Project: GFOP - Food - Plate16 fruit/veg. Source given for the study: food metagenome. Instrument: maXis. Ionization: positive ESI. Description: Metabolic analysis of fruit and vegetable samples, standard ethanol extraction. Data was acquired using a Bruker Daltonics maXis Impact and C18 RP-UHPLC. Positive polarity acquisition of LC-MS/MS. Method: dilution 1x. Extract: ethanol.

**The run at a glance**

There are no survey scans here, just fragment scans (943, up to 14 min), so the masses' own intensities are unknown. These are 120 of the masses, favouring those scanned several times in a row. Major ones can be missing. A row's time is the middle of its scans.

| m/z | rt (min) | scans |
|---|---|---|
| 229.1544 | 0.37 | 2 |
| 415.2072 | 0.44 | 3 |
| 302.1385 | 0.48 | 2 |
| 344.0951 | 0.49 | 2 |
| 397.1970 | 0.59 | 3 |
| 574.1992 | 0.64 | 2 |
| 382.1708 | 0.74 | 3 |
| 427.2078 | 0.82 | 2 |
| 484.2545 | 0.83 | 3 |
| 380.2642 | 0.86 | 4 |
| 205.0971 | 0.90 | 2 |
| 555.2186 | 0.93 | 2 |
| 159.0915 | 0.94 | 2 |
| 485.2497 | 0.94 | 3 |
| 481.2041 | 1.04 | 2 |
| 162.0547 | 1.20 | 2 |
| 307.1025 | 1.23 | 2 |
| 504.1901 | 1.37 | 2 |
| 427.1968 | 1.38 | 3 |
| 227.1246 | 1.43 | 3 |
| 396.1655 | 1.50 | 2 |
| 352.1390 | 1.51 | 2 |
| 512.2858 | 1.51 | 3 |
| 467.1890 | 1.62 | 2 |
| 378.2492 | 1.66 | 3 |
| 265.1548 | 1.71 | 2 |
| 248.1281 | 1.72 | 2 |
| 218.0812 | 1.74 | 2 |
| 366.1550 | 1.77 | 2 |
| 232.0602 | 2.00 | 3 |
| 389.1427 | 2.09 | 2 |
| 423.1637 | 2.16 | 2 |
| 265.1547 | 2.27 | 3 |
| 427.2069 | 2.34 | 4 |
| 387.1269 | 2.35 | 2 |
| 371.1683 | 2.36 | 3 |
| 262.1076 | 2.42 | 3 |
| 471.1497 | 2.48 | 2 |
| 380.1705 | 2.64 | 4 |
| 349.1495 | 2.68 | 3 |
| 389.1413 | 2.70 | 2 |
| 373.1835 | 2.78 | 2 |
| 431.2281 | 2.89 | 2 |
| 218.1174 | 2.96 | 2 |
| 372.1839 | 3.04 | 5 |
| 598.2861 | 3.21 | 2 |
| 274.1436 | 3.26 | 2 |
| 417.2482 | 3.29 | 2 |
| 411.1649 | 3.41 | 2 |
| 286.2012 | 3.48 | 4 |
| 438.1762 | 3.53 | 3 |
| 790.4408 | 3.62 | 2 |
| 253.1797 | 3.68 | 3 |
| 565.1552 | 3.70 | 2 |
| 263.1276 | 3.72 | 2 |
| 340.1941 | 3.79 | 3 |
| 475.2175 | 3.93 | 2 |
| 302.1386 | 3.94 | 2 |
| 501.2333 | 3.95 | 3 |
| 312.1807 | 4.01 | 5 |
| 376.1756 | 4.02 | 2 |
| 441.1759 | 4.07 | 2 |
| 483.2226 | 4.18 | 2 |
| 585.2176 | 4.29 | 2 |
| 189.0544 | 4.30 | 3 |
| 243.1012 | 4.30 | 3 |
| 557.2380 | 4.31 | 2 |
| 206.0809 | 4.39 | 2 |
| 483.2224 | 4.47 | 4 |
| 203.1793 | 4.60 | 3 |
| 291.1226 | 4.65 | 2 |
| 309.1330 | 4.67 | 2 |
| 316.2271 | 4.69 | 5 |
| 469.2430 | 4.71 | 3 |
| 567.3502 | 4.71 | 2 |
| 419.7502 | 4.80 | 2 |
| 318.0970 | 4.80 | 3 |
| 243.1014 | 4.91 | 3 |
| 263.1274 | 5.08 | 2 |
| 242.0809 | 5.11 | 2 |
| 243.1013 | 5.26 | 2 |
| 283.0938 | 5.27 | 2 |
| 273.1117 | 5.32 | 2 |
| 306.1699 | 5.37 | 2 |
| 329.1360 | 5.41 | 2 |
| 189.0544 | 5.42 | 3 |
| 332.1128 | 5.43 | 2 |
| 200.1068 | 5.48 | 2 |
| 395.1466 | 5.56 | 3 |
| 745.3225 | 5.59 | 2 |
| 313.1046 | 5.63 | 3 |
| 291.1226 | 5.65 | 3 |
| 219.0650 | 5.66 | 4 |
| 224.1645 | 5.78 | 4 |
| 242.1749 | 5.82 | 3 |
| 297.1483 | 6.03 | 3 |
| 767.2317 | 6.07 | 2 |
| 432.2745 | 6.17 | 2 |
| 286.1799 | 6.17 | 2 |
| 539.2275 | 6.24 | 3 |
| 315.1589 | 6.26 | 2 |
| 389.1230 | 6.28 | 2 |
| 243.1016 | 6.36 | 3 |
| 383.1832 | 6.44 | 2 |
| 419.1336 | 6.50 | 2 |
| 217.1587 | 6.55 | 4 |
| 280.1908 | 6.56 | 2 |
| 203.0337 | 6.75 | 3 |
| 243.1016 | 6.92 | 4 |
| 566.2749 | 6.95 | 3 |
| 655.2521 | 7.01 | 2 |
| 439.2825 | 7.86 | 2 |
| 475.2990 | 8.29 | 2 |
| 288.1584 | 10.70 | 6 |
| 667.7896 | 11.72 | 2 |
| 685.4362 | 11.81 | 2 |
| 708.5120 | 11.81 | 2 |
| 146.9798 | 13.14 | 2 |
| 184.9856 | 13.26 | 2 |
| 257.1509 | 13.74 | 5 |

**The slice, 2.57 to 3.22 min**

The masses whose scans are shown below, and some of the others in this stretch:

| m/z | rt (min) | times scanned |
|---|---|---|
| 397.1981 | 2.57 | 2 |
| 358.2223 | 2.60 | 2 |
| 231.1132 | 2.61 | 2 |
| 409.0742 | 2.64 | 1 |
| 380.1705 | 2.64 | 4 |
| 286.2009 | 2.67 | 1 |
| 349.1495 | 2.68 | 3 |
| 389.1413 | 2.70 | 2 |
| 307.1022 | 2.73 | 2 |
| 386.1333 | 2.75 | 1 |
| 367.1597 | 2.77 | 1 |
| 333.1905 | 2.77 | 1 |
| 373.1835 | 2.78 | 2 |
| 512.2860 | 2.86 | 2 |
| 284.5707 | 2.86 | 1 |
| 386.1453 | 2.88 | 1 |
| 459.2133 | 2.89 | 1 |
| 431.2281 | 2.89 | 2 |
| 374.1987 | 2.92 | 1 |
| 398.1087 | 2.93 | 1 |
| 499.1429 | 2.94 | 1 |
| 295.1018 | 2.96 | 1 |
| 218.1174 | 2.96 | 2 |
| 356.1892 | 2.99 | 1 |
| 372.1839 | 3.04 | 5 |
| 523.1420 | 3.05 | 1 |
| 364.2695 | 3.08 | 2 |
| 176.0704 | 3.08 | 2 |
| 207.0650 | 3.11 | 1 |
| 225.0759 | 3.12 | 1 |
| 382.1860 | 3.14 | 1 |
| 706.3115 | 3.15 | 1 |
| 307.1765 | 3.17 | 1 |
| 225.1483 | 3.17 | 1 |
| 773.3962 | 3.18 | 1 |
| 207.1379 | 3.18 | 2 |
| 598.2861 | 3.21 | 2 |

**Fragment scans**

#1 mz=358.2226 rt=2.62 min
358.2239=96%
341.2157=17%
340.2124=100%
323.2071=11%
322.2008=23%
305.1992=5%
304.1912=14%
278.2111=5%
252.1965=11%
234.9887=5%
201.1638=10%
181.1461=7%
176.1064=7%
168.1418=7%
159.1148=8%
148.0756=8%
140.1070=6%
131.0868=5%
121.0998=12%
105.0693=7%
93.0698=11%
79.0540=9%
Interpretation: The ion is C18H32NO6+. (p = 1.00).
Peak assignments:
- 79.0540: C6H7+
- 93.0698: C7H9+
- 105.0693: C8H9+
- 140.1070: C8H14NO+
- 148.0756: C9H10NO+
- 176.1064: C11H14NO+
- 201.1638: C15H21+
- 278.2111: C17H28NO2+ loss of CH4O4
- 304.1912: C18H26NO3+ loss of 3 H2O
- 322.2008: C18H28NO4+ loss of 2 H2O
- 340.2124: C18H30NO5+ loss of H2O
- 358.2239: C18H32NO6+ precursor

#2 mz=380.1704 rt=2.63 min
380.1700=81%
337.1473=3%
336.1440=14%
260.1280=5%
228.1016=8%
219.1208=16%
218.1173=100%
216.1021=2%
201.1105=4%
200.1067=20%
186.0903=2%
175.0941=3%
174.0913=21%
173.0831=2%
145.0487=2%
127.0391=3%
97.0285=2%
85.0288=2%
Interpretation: C19H26NO7+; most likely C19H25NO7 as [M+H]+. No structure assigned. (p = 0.97).
Peak assignments:
- 174.0913: C11H12NO+
- 200.1067: C13H14NO+
- 218.1173: C13H16NO2+
- 228.1016: C14H14NO2+
- 260.1280: C15H18NO3+
- 336.1440: C17H22NO6+ loss of C2H4O
- 380.1700: C19H26NO7+ precursor

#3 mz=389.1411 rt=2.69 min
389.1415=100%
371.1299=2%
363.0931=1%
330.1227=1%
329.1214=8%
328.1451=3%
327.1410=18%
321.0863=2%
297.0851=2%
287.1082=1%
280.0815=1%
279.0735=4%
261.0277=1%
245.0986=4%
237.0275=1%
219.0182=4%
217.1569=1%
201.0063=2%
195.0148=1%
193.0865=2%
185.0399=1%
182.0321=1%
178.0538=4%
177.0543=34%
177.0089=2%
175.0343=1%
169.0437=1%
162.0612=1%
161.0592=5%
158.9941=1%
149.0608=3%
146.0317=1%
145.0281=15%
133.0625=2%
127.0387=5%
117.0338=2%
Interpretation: C15H26NaO10+; most likely C15H26O10 as [M+Na]+. No structure assigned. (p = 0.96).
Possible structures for C15H26O10 [M+Na]+ (probability):
- CC(C)OC1OC(COC(=O)CC(C)(O)CC(=O)O)C(O)C(O)C1O (21%)
- CC(C)OC1OC(CO)C(OC(=O)CC(C)(O)CC(=O)O)C(O)C1O (5%)
- none of these (74%)
Peak assignments:
- 117.0338: C8H5O+
- 127.0387: C6H7O3+
- 133.0625: C7H10NaO+
- 145.0281: C9H5O2+
- 161.0592: C10H9O2+
- 177.0543: C10H9O3+
- 193.0865: C11H13O3+
- 245.0986: C9H18NaO6+
- 327.1410: C14H24NaO7+ loss of CH2O3
- 371.1299: C15H24NaO9+ loss of H2O
- 389.1415: C15H26NaO10+ precursor

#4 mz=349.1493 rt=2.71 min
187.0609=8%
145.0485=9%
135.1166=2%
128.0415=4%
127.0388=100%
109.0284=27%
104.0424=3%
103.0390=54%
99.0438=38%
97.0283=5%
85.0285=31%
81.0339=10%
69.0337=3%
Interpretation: The ion is C15H25O9+. (p = 1.00).
Peak assignments:
- 81.0339: C5H5O+
- 85.0285: C4H5O2+
- 97.0283: C5H5O2+
- 99.0438: C5H7O2+
- 103.0390: C4H7O3+
- 109.0284: C6H5O2+
- 127.0388: C6H7O3+
- 145.0485: C6H9O4+

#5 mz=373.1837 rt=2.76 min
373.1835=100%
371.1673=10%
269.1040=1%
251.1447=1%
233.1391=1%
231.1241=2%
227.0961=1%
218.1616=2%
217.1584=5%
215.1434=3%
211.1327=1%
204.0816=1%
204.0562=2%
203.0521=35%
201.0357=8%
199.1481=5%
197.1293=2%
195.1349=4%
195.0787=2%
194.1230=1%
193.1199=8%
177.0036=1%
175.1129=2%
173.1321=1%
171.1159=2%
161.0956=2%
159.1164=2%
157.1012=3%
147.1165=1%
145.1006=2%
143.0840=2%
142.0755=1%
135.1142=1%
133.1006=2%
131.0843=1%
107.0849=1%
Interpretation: C16H30NaO8+; most likely C16H30O8 as [M+Na]+. No structure assigned. (p = 0.93).
Peak assignments:
- 133.1006: C10H13+
- 145.1006: C11H13+
- 157.1012: C12H13+
- 159.1164: C12H15+
- 161.0956: C11H13O+
- 171.1159: C13H15+
- 173.1321: C13H17+
- 193.1199: C10H18NaO2+
- 195.1349: C10H20NaO2+
- 199.1481: C15H19+
- 201.0357: C6H10NaO6+
- 203.0521: C6H12NaO6+
- 215.1434: C15H19O+
- 217.1584: C15H21O+
- 373.1835: C16H30NaO8+ precursor

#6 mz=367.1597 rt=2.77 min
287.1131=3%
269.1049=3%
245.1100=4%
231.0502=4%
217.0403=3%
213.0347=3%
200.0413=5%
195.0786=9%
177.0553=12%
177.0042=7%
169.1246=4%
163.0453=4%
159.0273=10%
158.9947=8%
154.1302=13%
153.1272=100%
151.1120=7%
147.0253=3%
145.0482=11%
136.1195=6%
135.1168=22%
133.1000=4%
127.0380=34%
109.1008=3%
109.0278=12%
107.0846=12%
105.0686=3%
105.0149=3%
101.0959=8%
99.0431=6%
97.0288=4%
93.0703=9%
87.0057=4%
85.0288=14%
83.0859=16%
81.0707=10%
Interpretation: Elutes with scan 3, and together they fit one molecule, C15H26O10, as [M+Na]+ there and [M+H]+ here. So this ion is probably C15H27O10+.
Peak assignments:
- 81.0707: C6H9+
- 83.0859: C6H11+
- 85.0288: C4H5O2+
- 93.0703: C7H9+
- 99.0431: C5H7O2+
- 101.0959: C6H13O+
- 107.0846: C8H11+
- 109.0278: C6H5O2+
- 127.0380: C6H7O3+
- 135.1168: C10H15+
- 151.1120: C10H15O+
- 153.1272: C10H17O+
- 177.0553: C10H9O3+

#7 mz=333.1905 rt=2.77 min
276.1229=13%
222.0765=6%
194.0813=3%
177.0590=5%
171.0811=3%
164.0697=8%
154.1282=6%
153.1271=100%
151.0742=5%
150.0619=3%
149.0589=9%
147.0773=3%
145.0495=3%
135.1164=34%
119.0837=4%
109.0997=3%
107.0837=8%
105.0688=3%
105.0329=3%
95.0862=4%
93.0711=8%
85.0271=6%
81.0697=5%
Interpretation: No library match. Ranked ion formulas (unconfirmed): C16H29O7+, score 0.20. Precursor loses C6H12O6 to 153.1271. Low-mass fragments fit 153.1271 C10H17O+, 135.1164 C10H15+.

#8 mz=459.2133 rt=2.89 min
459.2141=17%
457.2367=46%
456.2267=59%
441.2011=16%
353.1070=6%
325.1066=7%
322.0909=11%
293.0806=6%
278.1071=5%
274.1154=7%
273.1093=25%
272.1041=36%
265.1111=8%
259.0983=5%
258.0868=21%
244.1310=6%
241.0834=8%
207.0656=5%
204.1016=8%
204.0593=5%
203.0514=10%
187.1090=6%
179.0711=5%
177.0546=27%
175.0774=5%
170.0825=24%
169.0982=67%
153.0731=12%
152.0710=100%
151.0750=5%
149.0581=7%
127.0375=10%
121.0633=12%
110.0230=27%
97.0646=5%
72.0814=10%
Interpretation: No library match. No confident formula. Low-mass fragments fit 110.0230 C5H4NO2+, 97.0646 C6H9O+.

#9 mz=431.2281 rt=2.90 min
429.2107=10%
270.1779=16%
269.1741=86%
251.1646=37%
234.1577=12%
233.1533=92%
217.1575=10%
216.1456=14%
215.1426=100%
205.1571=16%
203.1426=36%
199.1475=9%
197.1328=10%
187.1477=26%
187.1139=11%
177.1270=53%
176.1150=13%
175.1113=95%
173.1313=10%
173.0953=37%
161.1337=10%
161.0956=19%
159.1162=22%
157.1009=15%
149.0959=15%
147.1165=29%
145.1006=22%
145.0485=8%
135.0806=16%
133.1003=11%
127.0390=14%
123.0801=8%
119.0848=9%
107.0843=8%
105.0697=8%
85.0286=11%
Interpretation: C21H35O9+; most likely C21H34O9 as [M+H]+. No structure assigned. (p = 0.99). Likely class: Prenol lipids.
Peak assignments:
- 85.0286: C4H5O2+
- 105.0697: C8H9+
- 119.0848: C9H11+
- 123.0801: C8H11O+
- 127.0390: C6H7O3+
- 133.1003: C10H13+
- 135.0806: C9H11O+
- 145.0485: C6H9O4+
- 145.1006: C11H13+
- 147.1165: C11H15+
- 149.0959: C10H13O+
- 157.1009: C12H13+
- 159.1162: C12H15+
- 161.0956: C11H13O+
- 173.0953: C12H13O+
- 173.1313: C13H17+
- 175.1113: C12H15O+
- 177.1270: C12H17O+
- 187.1477: C14H19+
- 197.1328: C15H17+
- 199.1475: C15H19+
- 203.1426: C14H19O+
- 215.1426: C15H19O+
- 217.1575: C15H21O+
- 233.1533: C15H21O2+
- 251.1646: C15H23O3+
- 269.1741: C15H25O4+

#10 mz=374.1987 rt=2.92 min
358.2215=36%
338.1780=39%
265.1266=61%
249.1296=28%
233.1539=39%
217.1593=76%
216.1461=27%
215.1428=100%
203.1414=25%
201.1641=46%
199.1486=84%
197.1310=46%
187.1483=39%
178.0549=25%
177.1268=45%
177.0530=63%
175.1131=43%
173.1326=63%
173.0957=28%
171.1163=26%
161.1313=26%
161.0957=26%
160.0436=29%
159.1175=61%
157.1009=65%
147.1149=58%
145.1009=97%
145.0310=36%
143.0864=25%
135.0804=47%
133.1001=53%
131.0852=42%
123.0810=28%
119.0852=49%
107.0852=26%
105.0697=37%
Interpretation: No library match. No confident formula. Precursor loses 2 H2O to 338.1780. Low-mass fragments fit 173.1326 C13H17+, 171.1163 C13H15+, 157.1009 C12H13+, 145.1009 C11H13+, 135.0804 C9H11O+, 131.0852 C10H11+, 119.0852 C9H11+, 107.0852 C8H11+, 105.0697 C8H9+.

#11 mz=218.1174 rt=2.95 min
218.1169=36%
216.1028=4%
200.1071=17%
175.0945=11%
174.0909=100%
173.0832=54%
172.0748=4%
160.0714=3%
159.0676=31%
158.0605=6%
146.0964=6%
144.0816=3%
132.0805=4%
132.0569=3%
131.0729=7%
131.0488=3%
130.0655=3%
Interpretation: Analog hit: Pycnarrhine | COc1cc2c(cc1O)C=[N+](C)CC2 | [M]+ | delta +26.0157 | +C2H2. (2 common, 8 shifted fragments) Ion formula C13H16NO2+. The scaffold is a hypothesis.
Peak assignments:
- 130.0655: C9H8N+ loss of C4H8O2
- 131.0488: C9H7O+ loss of C4H9NO
- 132.0805: C9H10N+ loss of C4H6O2
- 146.0964: C10H12N+ loss of C3H4O2
- 158.0605: C10H8NO+ loss of C3H8O
- 159.0676: C10H9NO+•
- 172.0748: C11H10NO+ loss of C2H6O
- 173.0832: C11H11NO+•
- 174.0909: C11H12NO+ loss of C2H4O
- 218.1169: C13H16NO2+ precursor

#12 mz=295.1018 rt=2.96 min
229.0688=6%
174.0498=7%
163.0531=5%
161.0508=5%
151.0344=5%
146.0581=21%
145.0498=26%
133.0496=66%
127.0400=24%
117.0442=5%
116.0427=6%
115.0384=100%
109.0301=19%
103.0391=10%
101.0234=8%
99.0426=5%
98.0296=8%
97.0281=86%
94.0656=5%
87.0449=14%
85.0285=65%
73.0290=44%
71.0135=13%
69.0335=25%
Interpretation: The ion is C11H19O9+. (p = 1.00).
Peak assignments:
- 69.0335: C4H5O+
- 71.0135: C3H3O2+
- 73.0290: C3H5O2+
- 85.0285: C4H5O2+
- 87.0449: C4H7O2+
- 97.0281: C5H5O2+
- 101.0234: C4H5O3+
- 103.0391: C4H7O3+
- 115.0384: C5H7O3+
- 133.0496: C5H9O4+
- 145.0498: C6H9O4+

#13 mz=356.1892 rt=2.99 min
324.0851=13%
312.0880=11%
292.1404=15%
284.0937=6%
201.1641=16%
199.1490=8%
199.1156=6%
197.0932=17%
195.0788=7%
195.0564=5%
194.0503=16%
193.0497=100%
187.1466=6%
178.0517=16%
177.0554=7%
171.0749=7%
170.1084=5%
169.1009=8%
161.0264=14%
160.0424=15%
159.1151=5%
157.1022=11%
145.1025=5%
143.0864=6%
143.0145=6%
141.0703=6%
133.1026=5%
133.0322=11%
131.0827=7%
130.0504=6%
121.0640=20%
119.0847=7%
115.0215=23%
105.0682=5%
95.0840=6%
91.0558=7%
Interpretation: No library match. Ranked ion formulas (unconfirmed): C18H30NO4S+, score 0.41. Low-mass fragments fit 169.1009 C13H13+.

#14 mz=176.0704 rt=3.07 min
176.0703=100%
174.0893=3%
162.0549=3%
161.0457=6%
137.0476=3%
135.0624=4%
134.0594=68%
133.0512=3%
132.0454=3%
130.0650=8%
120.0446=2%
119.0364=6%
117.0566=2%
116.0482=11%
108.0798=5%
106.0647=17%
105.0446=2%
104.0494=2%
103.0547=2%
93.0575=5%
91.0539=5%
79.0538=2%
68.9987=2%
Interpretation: Formula C10H9NO2, ion [M+H]+. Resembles 4-Hydroxy-1-methyl-2-quinolone (Cn1c(=O)cc(O)c2ccccc21) but not peak for peak; possibly an isomer. (Organoheterocyclic compounds / Quinolines and derivatives).
Peak assignments:
- 91.0539: C7H7+ loss of C3H3NO2
- 106.0647: C7H8N+ loss of C3H2O2
- 130.0650: C9H8N+ loss of CH2O2
- 134.0594: C8H8NO+ loss of C2H2O
- 176.0703: C10H10NO2+ precursor

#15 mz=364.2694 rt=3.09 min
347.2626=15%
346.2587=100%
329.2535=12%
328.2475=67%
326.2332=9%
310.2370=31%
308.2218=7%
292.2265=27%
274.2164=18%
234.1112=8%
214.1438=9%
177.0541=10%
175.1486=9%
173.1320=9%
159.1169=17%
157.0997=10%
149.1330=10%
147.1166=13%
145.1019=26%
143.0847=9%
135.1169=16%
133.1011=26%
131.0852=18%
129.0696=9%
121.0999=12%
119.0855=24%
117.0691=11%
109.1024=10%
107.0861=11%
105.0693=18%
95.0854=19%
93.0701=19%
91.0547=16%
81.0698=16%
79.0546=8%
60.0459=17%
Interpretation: C18H38NO6+; most likely C18H37NO6 as [M+H]+. No structure assigned. (p = 0.98).
Possible structures for C18H37NO6 [M+H]+ (probability):
- OCCCC(O)CCCCCCCCC(O)C1NC(CO)C(O)C1O (23%)
- OCCCC(O)C(O)CCCCCCCCC1NC(CO)C(O)C1O (3%)
- OCCCCC(O)CCC(O)CCCCCC1NC(CO)C(O)C1O (in silico) (3%)
- OCCCCC(O)CCCCCCCC(O)C1NC(CO)C(O)C1O (in silico) (3%)
- none of these (68%)
Peak assignments:
- 79.0546: C6H7+
- 81.0698: C6H9+
- 91.0547: C7H7+
- 93.0701: C7H9+
- 95.0854: C7H11+
- 105.0693: C8H9+
- 107.0861: C8H11+
- 117.0691: C9H9+
- 119.0855: C9H11+
- 129.0696: C10H9+
- 131.0852: C10H11+
- 133.1011: C10H13+
- 135.1169: C10H15+
- 143.0847: C11H11+
- 145.1019: C11H13+
- 147.1166: C11H15+
- 149.1330: C11H17+
- 159.1169: C12H15+
- 173.1320: C13H17+
- 175.1486: C13H19+
- 274.2164: C18H28NO+
- 292.2265: C18H30NO2+
- 310.2370: C18H32NO3+ loss of 3 H2O
- 328.2475: C18H34NO4+ loss of 2 H2O
- 346.2587: C18H36NO5+ loss of H2O

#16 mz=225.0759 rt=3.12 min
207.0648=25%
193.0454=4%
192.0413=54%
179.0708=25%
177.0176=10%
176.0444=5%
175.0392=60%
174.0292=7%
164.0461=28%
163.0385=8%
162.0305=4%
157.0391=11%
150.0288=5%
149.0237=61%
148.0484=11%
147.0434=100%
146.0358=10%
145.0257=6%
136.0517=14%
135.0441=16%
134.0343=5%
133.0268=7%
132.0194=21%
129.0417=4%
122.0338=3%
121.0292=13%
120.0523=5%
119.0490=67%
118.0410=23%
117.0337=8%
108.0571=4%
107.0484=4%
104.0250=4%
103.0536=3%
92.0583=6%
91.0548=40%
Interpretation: Likely Sinapic acid, COc1cc(C=CC(=O)O)cc(OC)c1O or a close isomer (C11H12O5, [M+H]+). (p = 0.72). Likely class: Cinnamic acids and derivatives.
Possible structures for C11H12O5 [M+H]+ (probability):
- Sinapic acid, COc1cc(C=CC(=O)O)cc(OC)c1O (37%)
- 3-(3-hydroxy-4,5-dimethoxyphenyl)prop-2-enoic acid, COc1cc(C=CC(=O)O)cc(O)c1OC (8%)
- none of these (55%)
Peak assignments:
- 91.0548: C7H7+
- 117.0337: C8H5O+
- 118.0410: C8H6O+•
- 119.0490: C8H7O+
- 121.0292: C7H5O2+
- 135.0441: C8H7O2+ loss of C3H6O3
- 136.0517: C8H8O2+•
- 146.0358: C9H6O2+•
- 147.0434: C9H7O2+ loss of C2H6O3
- 149.0237: C8H5O3+ loss of C3H8O2
- 163.0385: C9H7O3+ loss of C2H6O2
- 164.0461: C9H8O3+•
- 175.0392: C10H7O3+
- 177.0176: C9H5O4+
- 179.0708: C10H11O3+ loss of CH2O2
- 192.0413: C10H8O4+•
- 207.0648: C11H11O4+ loss of H2O

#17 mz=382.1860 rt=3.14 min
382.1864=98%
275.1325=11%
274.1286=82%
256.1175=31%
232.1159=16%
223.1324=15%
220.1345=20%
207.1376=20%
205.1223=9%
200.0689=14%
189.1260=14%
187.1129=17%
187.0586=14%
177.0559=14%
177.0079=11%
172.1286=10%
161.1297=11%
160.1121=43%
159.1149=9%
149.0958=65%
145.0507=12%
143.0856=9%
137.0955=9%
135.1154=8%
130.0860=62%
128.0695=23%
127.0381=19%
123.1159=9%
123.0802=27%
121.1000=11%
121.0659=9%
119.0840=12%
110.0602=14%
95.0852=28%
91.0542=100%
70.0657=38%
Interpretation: Ion formula probably C19H28NO7+. The call may need more than this one scan. (p = 0.54).
Peak assignments:
- 70.0657: C4H8N+
- 91.0542: C7H7+
- 95.0852: C7H11+
- 110.0602: C6H8NO+
- 123.0802: C8H11O+
- 123.1159: C9H15+
- 127.0381: C6H7O3+
- 128.0695: C6H10NO2+
- 130.0860: C6H12NO2+
- 137.0955: C9H13O+
- 143.0856: C11H11+
- 149.0958: C10H13O+
- 160.1121: C11H14N+
- 205.1223: C13H17O2+
- 207.1376: C13H19O2+
- 223.1324: C13H19O3+
- 256.1175: C12H18NO5+
- 274.1286: C12H20NO6+
- 382.1864: C19H28NO7+ precursor

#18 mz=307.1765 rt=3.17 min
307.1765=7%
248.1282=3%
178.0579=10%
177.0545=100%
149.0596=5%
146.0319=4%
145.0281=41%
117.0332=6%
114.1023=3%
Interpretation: Level 2: Feruloyl agmatine | C15H22N4O3 | [M+H]+ | COc1cc(C=CC(=O)NCCCCN=C(N)N)ccc1O. Belongs to Phenylpropanoids and polyketides / Cinnamic acids and derivatives.
Peak assignments:
- 114.1023: C5H12N3+ from *CCCCN=C(N)N
- 117.0332: C8H5O+
- 145.0281: C9H5O2+
- 149.0596: C9H9O2+ from *C=Cc1ccc(O)c(OC)c1
- 177.0545: C10H9O3+ feruloyl acylium
- 248.1282: C14H18NO3+ from *CCCCNC(=O)C=Cc1ccc(O)c(OC)c1
- 307.1765: C15H23N4O3+ precursor

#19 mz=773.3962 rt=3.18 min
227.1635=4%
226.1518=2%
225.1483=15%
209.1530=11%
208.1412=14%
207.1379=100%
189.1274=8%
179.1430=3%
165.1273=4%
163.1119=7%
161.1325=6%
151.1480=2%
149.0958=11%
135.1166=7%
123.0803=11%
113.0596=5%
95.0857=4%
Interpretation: The ion is C38H61O16+. (p = 0.98).
Possible structures for C19H30O8 [2M+H]+ (probability):
- CC1=C(C=CC(C)O)C(C)(C)CC(OC2OC(CO)C(O)C(O)C2O)C1=O (in silico) (13%)
- Apocynoside I, CC(O)C=CC1C(COC2OC(CO)C(O)C(O)C2O)=CC(=O)CC1(C)C (5%)
- CC1=CC(=O)CC(C)(C)C1=CC(O)C(C)OC1OC(CO)C(O)C(O)C1O (4%)
- CC1=C(C=CC(C)OC2OC(CO)C(O)C(O)C2O)C(C)(C)CC(O)C1=O (4%)
- none of these (74%)
Peak assignments:
- 113.0596: C6H9O2+
- 123.0803: C8H11O+
- 135.1166: C10H15+
- 149.0958: C10H13O+
- 161.1325: C12H17+
- 163.1119: C11H15O+
- 189.1274: C13H17O+
- 207.1379: C13H19O2+
- 209.1530: C13H21O2+
- 225.1483: C13H21O3+

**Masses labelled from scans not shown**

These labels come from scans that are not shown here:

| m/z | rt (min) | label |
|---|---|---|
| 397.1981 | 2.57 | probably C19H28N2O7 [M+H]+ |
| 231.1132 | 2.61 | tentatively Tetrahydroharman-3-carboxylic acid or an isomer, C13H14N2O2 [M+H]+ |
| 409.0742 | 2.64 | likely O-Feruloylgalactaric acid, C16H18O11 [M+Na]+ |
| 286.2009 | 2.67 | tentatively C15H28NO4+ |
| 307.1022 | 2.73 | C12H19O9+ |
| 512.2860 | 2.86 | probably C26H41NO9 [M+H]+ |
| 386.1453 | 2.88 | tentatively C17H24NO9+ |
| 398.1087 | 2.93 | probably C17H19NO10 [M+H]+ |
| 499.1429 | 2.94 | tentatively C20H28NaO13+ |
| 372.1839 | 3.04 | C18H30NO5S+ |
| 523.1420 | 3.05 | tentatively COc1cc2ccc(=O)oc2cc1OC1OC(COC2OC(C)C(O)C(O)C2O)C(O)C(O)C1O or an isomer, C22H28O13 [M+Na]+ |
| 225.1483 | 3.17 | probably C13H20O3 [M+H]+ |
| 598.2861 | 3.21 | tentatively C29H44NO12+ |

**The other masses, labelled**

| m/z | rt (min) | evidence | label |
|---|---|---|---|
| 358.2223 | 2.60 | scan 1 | C18H32NO6+ |
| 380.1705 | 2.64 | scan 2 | probably C19H25NO7 [M+H]+ |
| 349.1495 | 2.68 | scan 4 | C15H25O9+ |
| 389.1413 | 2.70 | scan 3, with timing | probably [M+Na]+ of the molecule that gives 367.1597 (C15H26O10) |
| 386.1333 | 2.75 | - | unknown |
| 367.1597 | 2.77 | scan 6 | probably C15H26O10 [M+H]+ |
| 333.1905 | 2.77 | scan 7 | unknown |
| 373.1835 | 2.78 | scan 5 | probably C16H30O8 [M+Na]+ |
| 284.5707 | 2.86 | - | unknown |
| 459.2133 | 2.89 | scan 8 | unknown |
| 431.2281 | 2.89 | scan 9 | probably C21H34O9 [M+H]+ |
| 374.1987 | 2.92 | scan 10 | unknown |
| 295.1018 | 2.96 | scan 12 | C11H19O9+ |
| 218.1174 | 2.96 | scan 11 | C13H16NO2+ |
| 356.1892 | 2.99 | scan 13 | unknown |
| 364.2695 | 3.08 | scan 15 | probably C18H37NO6 [M+H]+ |
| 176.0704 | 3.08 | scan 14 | tentatively 4-Hydroxy-1-methyl-2-quinolone or an isomer, C10H9NO2 [M+H]+ |
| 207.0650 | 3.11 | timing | probably [M+H-H2O]+ of the molecule that gives 225.0759 (likely Sinapic acid or an isomer) |
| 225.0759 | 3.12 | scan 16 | likely Sinapic acid or an isomer, C11H12O5 [M+H]+ |
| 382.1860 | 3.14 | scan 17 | tentatively C19H28NO7+ |
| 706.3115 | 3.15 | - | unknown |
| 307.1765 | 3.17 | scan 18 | putatively Feruloyl agmatine, C15H22N4O3 [M+H]+ |
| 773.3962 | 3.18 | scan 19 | C38H61O16+ |
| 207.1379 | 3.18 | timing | probably [M+H-H2O]+ of the molecule that gives 225.1483 (C13H20O3) |

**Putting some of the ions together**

- At 2.77 min, 2 masses probably come from one molecule, C15H26O10: 367.1597 [M+H]+ and 389.1413 [M+Na]+.
- At 3.12 min, 2 masses probably come from one molecule, likely Sinapic acid or an isomer (C11H12O5): 225.0759 [M+H]+ and 207.0650 [M+H-H2O]+.
- At 3.17 min, 2 masses probably come from one molecule, C13H20O3: 225.1483 [M+H]+ and 207.1379 [M+H-H2O]+.